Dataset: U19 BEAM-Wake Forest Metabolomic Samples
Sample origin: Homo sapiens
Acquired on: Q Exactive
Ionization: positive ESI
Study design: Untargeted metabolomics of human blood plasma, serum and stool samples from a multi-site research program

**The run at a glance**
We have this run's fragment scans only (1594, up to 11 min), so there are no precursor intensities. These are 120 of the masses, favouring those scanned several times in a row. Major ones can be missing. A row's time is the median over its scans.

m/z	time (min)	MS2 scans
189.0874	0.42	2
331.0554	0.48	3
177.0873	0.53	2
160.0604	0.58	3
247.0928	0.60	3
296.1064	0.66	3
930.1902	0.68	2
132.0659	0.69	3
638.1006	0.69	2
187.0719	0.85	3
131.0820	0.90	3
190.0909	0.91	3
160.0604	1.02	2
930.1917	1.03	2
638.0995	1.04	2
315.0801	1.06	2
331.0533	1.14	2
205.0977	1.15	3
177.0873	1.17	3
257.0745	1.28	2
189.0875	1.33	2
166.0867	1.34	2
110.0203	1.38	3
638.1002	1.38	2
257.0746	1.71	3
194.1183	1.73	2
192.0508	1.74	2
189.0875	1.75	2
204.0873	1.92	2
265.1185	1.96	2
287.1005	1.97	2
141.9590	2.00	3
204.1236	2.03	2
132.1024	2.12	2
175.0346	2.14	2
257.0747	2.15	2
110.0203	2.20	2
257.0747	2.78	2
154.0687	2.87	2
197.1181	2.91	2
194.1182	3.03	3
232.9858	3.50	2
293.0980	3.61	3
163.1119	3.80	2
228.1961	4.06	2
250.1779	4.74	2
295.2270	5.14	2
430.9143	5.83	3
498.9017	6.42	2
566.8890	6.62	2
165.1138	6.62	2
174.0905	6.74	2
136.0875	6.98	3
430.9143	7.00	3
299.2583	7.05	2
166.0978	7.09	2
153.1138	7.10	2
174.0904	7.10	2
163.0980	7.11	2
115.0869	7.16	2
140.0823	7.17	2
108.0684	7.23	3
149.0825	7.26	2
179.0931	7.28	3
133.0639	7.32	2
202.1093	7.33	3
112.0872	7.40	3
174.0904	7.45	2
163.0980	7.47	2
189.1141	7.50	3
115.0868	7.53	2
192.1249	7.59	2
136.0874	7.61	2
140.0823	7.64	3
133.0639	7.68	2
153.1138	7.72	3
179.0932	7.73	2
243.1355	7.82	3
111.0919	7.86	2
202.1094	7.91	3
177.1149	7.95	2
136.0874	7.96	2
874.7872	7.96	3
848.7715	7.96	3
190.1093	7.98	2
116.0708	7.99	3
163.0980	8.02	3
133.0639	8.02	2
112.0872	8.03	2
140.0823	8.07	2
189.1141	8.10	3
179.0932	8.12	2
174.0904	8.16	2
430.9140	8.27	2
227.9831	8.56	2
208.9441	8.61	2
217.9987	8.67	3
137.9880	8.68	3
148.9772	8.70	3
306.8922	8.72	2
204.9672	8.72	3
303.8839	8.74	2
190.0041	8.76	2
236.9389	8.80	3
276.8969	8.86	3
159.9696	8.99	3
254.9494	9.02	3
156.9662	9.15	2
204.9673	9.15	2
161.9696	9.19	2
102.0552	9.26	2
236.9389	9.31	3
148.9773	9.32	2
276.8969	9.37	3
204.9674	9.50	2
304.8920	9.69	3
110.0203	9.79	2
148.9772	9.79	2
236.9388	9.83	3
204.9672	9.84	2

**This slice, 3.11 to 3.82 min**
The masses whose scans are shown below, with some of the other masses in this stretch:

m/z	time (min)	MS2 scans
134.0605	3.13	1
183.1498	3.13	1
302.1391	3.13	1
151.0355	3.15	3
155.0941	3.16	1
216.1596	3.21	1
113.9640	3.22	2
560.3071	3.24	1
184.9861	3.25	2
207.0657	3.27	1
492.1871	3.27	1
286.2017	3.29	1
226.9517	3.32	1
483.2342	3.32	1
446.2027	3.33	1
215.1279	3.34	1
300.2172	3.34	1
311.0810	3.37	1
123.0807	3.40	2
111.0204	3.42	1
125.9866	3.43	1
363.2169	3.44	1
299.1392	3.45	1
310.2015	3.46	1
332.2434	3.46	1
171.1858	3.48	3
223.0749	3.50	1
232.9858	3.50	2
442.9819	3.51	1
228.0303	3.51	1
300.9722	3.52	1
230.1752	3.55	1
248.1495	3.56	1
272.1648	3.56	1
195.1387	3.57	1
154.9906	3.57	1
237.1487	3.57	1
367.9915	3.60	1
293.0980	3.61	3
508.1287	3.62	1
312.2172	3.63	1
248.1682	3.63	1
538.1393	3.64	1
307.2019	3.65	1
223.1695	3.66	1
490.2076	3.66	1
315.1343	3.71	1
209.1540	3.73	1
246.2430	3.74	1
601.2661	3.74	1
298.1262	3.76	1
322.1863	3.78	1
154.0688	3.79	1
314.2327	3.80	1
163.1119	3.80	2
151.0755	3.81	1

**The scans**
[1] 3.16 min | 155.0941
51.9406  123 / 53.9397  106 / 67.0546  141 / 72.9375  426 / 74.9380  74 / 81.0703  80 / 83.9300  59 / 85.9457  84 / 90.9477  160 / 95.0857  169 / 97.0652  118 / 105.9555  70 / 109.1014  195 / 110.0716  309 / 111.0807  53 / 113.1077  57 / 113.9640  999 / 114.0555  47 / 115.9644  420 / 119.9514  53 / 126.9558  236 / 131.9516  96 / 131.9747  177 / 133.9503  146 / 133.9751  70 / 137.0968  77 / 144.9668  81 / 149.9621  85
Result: Neutral losses: CH3NO to 110.0716. By mass alone: 111.0807 C7H11O+, 110.0716 C5H8N3+, 109.1014 C8H13+, 97.0652 C6H9O+, 95.0857 C7H11+, 81.0703 C6H9+.

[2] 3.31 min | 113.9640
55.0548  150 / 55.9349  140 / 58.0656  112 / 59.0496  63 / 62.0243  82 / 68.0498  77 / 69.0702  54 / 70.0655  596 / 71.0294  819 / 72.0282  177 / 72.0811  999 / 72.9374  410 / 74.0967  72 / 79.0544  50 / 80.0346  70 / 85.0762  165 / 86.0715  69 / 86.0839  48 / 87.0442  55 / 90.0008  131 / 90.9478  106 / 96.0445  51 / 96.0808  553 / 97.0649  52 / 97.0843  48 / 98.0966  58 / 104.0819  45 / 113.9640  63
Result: Reads as iron adduct ion (FeC2H4NO+). A better scan would help confirm this. (p = 0.95)

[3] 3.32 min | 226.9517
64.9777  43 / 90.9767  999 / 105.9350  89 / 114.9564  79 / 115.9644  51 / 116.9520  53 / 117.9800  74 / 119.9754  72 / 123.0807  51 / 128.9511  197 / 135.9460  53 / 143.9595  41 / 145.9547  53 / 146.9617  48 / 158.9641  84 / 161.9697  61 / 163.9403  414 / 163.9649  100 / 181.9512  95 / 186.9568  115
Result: Reads as salt cluster ion. (p = 0.80)

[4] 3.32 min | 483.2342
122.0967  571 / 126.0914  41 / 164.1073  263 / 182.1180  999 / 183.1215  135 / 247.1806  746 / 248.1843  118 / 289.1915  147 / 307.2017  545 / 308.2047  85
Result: Neutral losses: C6H8O6 to 307.2017. By mass alone: 164.1073 C10H14NO+, 122.0967 C8H12N+.

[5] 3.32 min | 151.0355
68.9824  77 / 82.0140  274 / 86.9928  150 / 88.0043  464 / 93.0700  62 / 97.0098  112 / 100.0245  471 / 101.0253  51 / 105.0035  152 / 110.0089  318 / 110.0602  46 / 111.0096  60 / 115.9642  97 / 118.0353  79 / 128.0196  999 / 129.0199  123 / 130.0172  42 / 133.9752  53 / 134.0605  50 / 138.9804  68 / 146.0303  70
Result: Reads as magnesium adduct ion (MgC5H7N2O2+). A better scan would help confirm this. (p = 0.77)

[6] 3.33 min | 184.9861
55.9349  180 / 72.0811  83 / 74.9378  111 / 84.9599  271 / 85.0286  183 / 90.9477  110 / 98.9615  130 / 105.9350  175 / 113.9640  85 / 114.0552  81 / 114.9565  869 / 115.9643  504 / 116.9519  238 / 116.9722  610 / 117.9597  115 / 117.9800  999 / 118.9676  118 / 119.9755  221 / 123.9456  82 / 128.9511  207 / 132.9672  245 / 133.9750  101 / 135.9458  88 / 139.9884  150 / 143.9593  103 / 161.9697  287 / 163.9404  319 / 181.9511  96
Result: Reads as inorganic or metal-containing ion. (p = 0.80)

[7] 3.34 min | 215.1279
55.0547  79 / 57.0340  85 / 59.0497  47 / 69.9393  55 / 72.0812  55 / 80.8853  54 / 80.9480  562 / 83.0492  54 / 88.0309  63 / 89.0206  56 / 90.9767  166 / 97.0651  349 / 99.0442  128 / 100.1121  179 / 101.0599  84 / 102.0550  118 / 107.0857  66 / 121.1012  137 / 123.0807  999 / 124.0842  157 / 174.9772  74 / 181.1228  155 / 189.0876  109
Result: Ion C11H19O4+, likely [M+H]+ of C11H18O4; structure open. (p = 0.80).
Assigned peaks:
  55.0547 = C4H7+
  57.0340 = C3H5O+
  59.0497 = C3H7O+
  83.0492 = C5H7O+
  97.0651 = C6H9O+
  99.0442 = C5H7O2+
  101.0599 = C5H9O2+
  107.0857 = C8H11+
  121.1012 = C9H13+ (C2H6O4 lost)
  123.0807 = C8H11O+ (C3H8O3 lost)
Ranked candidates for C11H18O4 [M+H]+:
  COC1OC2(C)CC3CCCCC31OO2, p=0.13
  not listed, p=0.87

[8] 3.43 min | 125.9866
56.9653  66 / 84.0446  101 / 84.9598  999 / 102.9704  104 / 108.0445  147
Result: Reads as calcium adduct ion (CaC3H4NO2+). (p = 0.65)

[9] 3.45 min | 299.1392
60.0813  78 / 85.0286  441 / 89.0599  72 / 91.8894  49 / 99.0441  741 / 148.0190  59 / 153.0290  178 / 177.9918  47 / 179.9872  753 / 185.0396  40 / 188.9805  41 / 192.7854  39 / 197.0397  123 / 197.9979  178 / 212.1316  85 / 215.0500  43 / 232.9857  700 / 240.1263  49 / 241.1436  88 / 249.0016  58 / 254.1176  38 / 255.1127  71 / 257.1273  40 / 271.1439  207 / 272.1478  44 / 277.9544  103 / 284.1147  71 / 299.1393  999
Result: Ion formula probably C17H19N2O3+. A better scan would help confirm this.

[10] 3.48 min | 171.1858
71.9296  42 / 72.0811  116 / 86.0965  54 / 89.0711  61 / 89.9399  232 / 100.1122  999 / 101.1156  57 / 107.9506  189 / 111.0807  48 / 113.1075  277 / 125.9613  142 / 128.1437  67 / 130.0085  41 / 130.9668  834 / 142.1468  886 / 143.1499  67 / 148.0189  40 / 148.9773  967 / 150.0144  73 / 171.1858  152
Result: Ion formula C10H23N2+; adduct and structure open. A better scan would help confirm this.

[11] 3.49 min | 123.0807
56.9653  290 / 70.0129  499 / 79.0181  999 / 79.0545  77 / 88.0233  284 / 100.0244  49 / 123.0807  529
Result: Ion C8H11O+, likely [M+H]+ of C8H10O; structure open.

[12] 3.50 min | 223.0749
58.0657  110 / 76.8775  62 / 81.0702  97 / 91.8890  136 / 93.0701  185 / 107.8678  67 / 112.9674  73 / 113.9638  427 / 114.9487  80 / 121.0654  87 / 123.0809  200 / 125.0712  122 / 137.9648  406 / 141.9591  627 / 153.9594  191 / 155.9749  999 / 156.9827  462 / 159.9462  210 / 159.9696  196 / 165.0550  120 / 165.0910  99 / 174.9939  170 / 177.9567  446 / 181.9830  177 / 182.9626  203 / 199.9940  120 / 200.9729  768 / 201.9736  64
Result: By mass alone: 121.0654 C8H9O+, 93.0701 C7H9+, 81.0702 C6H9+, 58.0657 C3H8N+.

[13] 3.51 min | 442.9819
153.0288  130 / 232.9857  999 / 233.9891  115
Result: Reads as inorganic or metal-containing ion. (p = 0.80)

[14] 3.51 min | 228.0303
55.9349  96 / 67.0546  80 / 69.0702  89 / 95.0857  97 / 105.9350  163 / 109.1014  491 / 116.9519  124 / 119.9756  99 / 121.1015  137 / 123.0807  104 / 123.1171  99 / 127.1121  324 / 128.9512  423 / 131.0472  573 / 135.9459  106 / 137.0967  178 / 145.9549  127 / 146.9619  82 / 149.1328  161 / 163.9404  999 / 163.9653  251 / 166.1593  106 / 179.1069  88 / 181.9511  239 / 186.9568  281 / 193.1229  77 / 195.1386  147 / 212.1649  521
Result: Unassigned.

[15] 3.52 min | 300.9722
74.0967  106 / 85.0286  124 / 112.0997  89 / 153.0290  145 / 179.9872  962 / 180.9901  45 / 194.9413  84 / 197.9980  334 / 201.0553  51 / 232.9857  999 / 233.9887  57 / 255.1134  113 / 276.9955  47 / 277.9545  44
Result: Reads as inorganic or metal-containing ion. A better scan would help confirm this. (p = 0.71)

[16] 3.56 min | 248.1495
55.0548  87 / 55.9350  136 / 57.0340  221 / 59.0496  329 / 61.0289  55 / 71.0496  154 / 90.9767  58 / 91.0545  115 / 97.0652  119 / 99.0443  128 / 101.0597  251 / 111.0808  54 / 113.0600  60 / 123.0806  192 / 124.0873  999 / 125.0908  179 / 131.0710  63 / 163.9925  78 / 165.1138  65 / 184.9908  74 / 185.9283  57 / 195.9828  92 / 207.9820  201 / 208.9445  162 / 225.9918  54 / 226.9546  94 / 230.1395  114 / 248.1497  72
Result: Ion formula probably C11H22NO5+. A better scan would help confirm this.

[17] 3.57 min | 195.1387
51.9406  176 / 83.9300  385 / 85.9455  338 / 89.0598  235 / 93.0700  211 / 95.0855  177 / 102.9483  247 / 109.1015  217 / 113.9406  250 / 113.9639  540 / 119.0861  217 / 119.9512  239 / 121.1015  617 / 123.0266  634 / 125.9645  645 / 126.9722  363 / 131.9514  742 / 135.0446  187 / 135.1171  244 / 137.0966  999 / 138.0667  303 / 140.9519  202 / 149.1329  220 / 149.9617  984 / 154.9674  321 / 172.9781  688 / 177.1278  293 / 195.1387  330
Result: Ion C12H19O2+, likely [M+H]+ of C12H18O2; structure open. Some main peaks are unassigned, so the spectrum may be mixed.

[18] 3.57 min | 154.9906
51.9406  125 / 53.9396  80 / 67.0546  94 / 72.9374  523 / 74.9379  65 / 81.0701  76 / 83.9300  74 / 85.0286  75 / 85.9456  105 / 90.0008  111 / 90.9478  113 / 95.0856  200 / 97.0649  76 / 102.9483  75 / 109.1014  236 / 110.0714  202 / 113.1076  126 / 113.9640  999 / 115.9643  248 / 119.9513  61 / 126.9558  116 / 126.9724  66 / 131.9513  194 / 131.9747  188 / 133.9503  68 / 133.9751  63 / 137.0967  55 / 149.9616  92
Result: Reads as inorganic or metal-containing ion. (p = 0.80)

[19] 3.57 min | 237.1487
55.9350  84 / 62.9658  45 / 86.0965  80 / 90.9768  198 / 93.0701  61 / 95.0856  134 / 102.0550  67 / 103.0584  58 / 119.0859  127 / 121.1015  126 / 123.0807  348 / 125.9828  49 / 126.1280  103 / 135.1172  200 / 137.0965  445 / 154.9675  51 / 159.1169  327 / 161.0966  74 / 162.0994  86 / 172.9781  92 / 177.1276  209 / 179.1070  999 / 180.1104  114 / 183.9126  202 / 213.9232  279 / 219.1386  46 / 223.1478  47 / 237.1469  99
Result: Ion C14H21O3+, likely [M+H]+ of C14H20O3; structure open. (p = 0.76).
Assigned peaks:
  93.0701 = C7H9+
  95.0856 = C7H11+
  119.0859 = C9H11+
  121.1015 = C9H13+
  123.0807 = C8H11O+
  135.1172 = C10H15+
  137.0965 = C9H13O+
  159.1169 = C12H15+ (C2H6O3 lost)
  161.0966 = C11H13O+ (C3H8O2 lost)
  177.1276 = C12H17O+ (C2H4O2 lost)
  179.1070 = C11H15O2+ (C3H6O lost)
  219.1386 = C14H19O2+ (H2O lost)
  237.1469 = C14H21O3+ precursor
Ranked candidates for C14H20O3 [M+H]+:
  CC(=O)C=C(C)C12OOC(C=C1C)CC2(C)C, p=0.47
  CC(=O)C=C(C)C12OC1(C)C1OC1CC2(C)C, p=0.12
  4-[5-(4-oxopentan-2-yl)furan-2-yl]pentan-2-one, CC(=O)CC(C)c1ccc(C(C)CC(C)=O)o1, p=0.10
  not listed, p=0.31

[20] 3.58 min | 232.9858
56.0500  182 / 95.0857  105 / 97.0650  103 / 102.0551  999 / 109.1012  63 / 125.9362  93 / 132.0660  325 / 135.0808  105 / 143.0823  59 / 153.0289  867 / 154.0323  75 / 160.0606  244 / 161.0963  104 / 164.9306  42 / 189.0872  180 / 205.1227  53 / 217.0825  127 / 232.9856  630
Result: Neutral losses: SO3 to 153.0289.

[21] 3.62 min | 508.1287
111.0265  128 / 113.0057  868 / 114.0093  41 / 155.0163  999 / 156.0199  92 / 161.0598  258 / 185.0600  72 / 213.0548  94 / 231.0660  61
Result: Unassigned.

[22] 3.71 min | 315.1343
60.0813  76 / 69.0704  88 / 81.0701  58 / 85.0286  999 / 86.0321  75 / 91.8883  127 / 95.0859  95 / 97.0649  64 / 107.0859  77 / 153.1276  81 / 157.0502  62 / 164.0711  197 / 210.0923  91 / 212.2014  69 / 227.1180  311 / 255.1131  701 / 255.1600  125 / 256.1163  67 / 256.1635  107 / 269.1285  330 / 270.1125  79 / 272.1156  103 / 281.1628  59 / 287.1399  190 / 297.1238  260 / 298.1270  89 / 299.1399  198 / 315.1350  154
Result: Ion C17H19N2O4+, likely [M+H]+ of C17H18N2O4; structure open. A better scan would help confirm this. (p = 0.76).
Assigned peaks:
  60.0813 = C3H10N+
  69.0704 = C5H9+
  81.0701 = C6H9+
  85.0286 = C4H5O2+
  95.0859 = C7H11+
  97.0649 = C6H9O+
  107.0859 = C8H11+
  157.0502 = C7H9O4+
  164.0711 = C9H10NO2+
  210.0923 = C14H12NO+
  227.1180 = C14H15N2O+ (C3H4O3 lost)
  255.1131 = C15H15N2O2+ (C2H4O2 lost)
  269.1285 = C16H17N2O2+ (CH2O2 lost)
  270.1125 = C16H16NO3+ (CH3NO lost)
  272.1156 = C15H16N2O3+•
  287.1399 = C16H19N2O3+ (CO lost)
  297.1238 = C17H17N2O3+ (H2O lost)
  315.1350 = C17H19N2O4+ precursor

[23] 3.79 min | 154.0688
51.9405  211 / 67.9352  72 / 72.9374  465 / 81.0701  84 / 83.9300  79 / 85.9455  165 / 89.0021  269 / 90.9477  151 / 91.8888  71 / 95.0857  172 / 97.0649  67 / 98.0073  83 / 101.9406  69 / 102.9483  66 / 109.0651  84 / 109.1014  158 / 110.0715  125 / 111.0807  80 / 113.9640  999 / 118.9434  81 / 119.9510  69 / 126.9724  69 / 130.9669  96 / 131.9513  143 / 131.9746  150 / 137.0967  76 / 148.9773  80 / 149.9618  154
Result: By mass alone: 95.0857 C7H11+, 81.0701 C6H9+.

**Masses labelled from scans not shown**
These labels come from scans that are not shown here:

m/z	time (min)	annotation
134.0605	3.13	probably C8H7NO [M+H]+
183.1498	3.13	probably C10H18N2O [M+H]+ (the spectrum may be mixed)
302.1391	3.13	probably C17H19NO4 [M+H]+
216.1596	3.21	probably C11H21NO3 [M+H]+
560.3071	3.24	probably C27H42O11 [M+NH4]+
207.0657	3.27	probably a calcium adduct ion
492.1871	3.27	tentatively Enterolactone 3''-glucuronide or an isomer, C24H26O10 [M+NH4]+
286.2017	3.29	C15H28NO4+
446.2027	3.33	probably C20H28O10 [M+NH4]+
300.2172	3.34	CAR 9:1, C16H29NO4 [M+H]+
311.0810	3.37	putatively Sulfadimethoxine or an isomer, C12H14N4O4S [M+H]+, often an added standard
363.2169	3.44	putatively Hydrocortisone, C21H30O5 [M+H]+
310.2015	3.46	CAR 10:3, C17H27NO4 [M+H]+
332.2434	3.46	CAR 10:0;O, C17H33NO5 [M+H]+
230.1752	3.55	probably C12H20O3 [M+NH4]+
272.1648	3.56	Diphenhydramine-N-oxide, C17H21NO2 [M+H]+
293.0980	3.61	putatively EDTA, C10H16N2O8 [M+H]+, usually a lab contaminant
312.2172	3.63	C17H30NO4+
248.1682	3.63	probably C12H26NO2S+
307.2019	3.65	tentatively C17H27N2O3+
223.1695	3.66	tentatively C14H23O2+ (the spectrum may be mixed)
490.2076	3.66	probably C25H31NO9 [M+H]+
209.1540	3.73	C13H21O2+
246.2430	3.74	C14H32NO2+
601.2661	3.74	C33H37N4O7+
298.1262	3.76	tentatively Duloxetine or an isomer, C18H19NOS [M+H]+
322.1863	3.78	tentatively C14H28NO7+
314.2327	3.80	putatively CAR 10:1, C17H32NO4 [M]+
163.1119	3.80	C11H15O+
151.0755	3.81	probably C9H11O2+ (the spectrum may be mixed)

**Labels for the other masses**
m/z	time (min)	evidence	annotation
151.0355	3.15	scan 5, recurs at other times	probably a magnesium adduct ion (perhaps background, or a peak's tail)
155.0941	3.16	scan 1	unknown
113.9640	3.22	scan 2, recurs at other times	probably an iron adduct ion (perhaps background, or a peak's tail)
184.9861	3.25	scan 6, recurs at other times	probably an inorganic or metal-containing ion (perhaps background, or a peak's tail)
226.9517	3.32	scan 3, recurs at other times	probably a salt cluster ion (perhaps background, or a peak's tail)
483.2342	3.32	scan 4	unknown
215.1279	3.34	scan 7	probably C11H18O4 [M+H]+
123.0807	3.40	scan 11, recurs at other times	probably C8H10O [M+H]+ (perhaps background, or a peak's tail)
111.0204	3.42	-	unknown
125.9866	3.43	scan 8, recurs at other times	probably a calcium adduct ion (perhaps background, or a peak's tail)
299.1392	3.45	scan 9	tentatively C17H19N2O3+
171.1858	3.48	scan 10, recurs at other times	probably C10H23N2+ (perhaps background, or a peak's tail)
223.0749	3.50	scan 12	unknown
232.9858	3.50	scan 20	unknown
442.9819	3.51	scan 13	probably an inorganic or metal-containing ion
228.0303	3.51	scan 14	unknown
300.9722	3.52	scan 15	probably an inorganic or metal-containing ion
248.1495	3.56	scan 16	tentatively C11H22NO5+
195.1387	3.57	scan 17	probably C12H18O2 [M+H]+ (the spectrum may be mixed)
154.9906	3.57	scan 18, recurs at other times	probably an inorganic or metal-containing ion (perhaps background, or a peak's tail)
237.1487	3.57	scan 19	probably C14H20O3 [M+H]+
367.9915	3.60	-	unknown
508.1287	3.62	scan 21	unknown
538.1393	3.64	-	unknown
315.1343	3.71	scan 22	probably C17H18N2O4 [M+H]+
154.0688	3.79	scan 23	unknown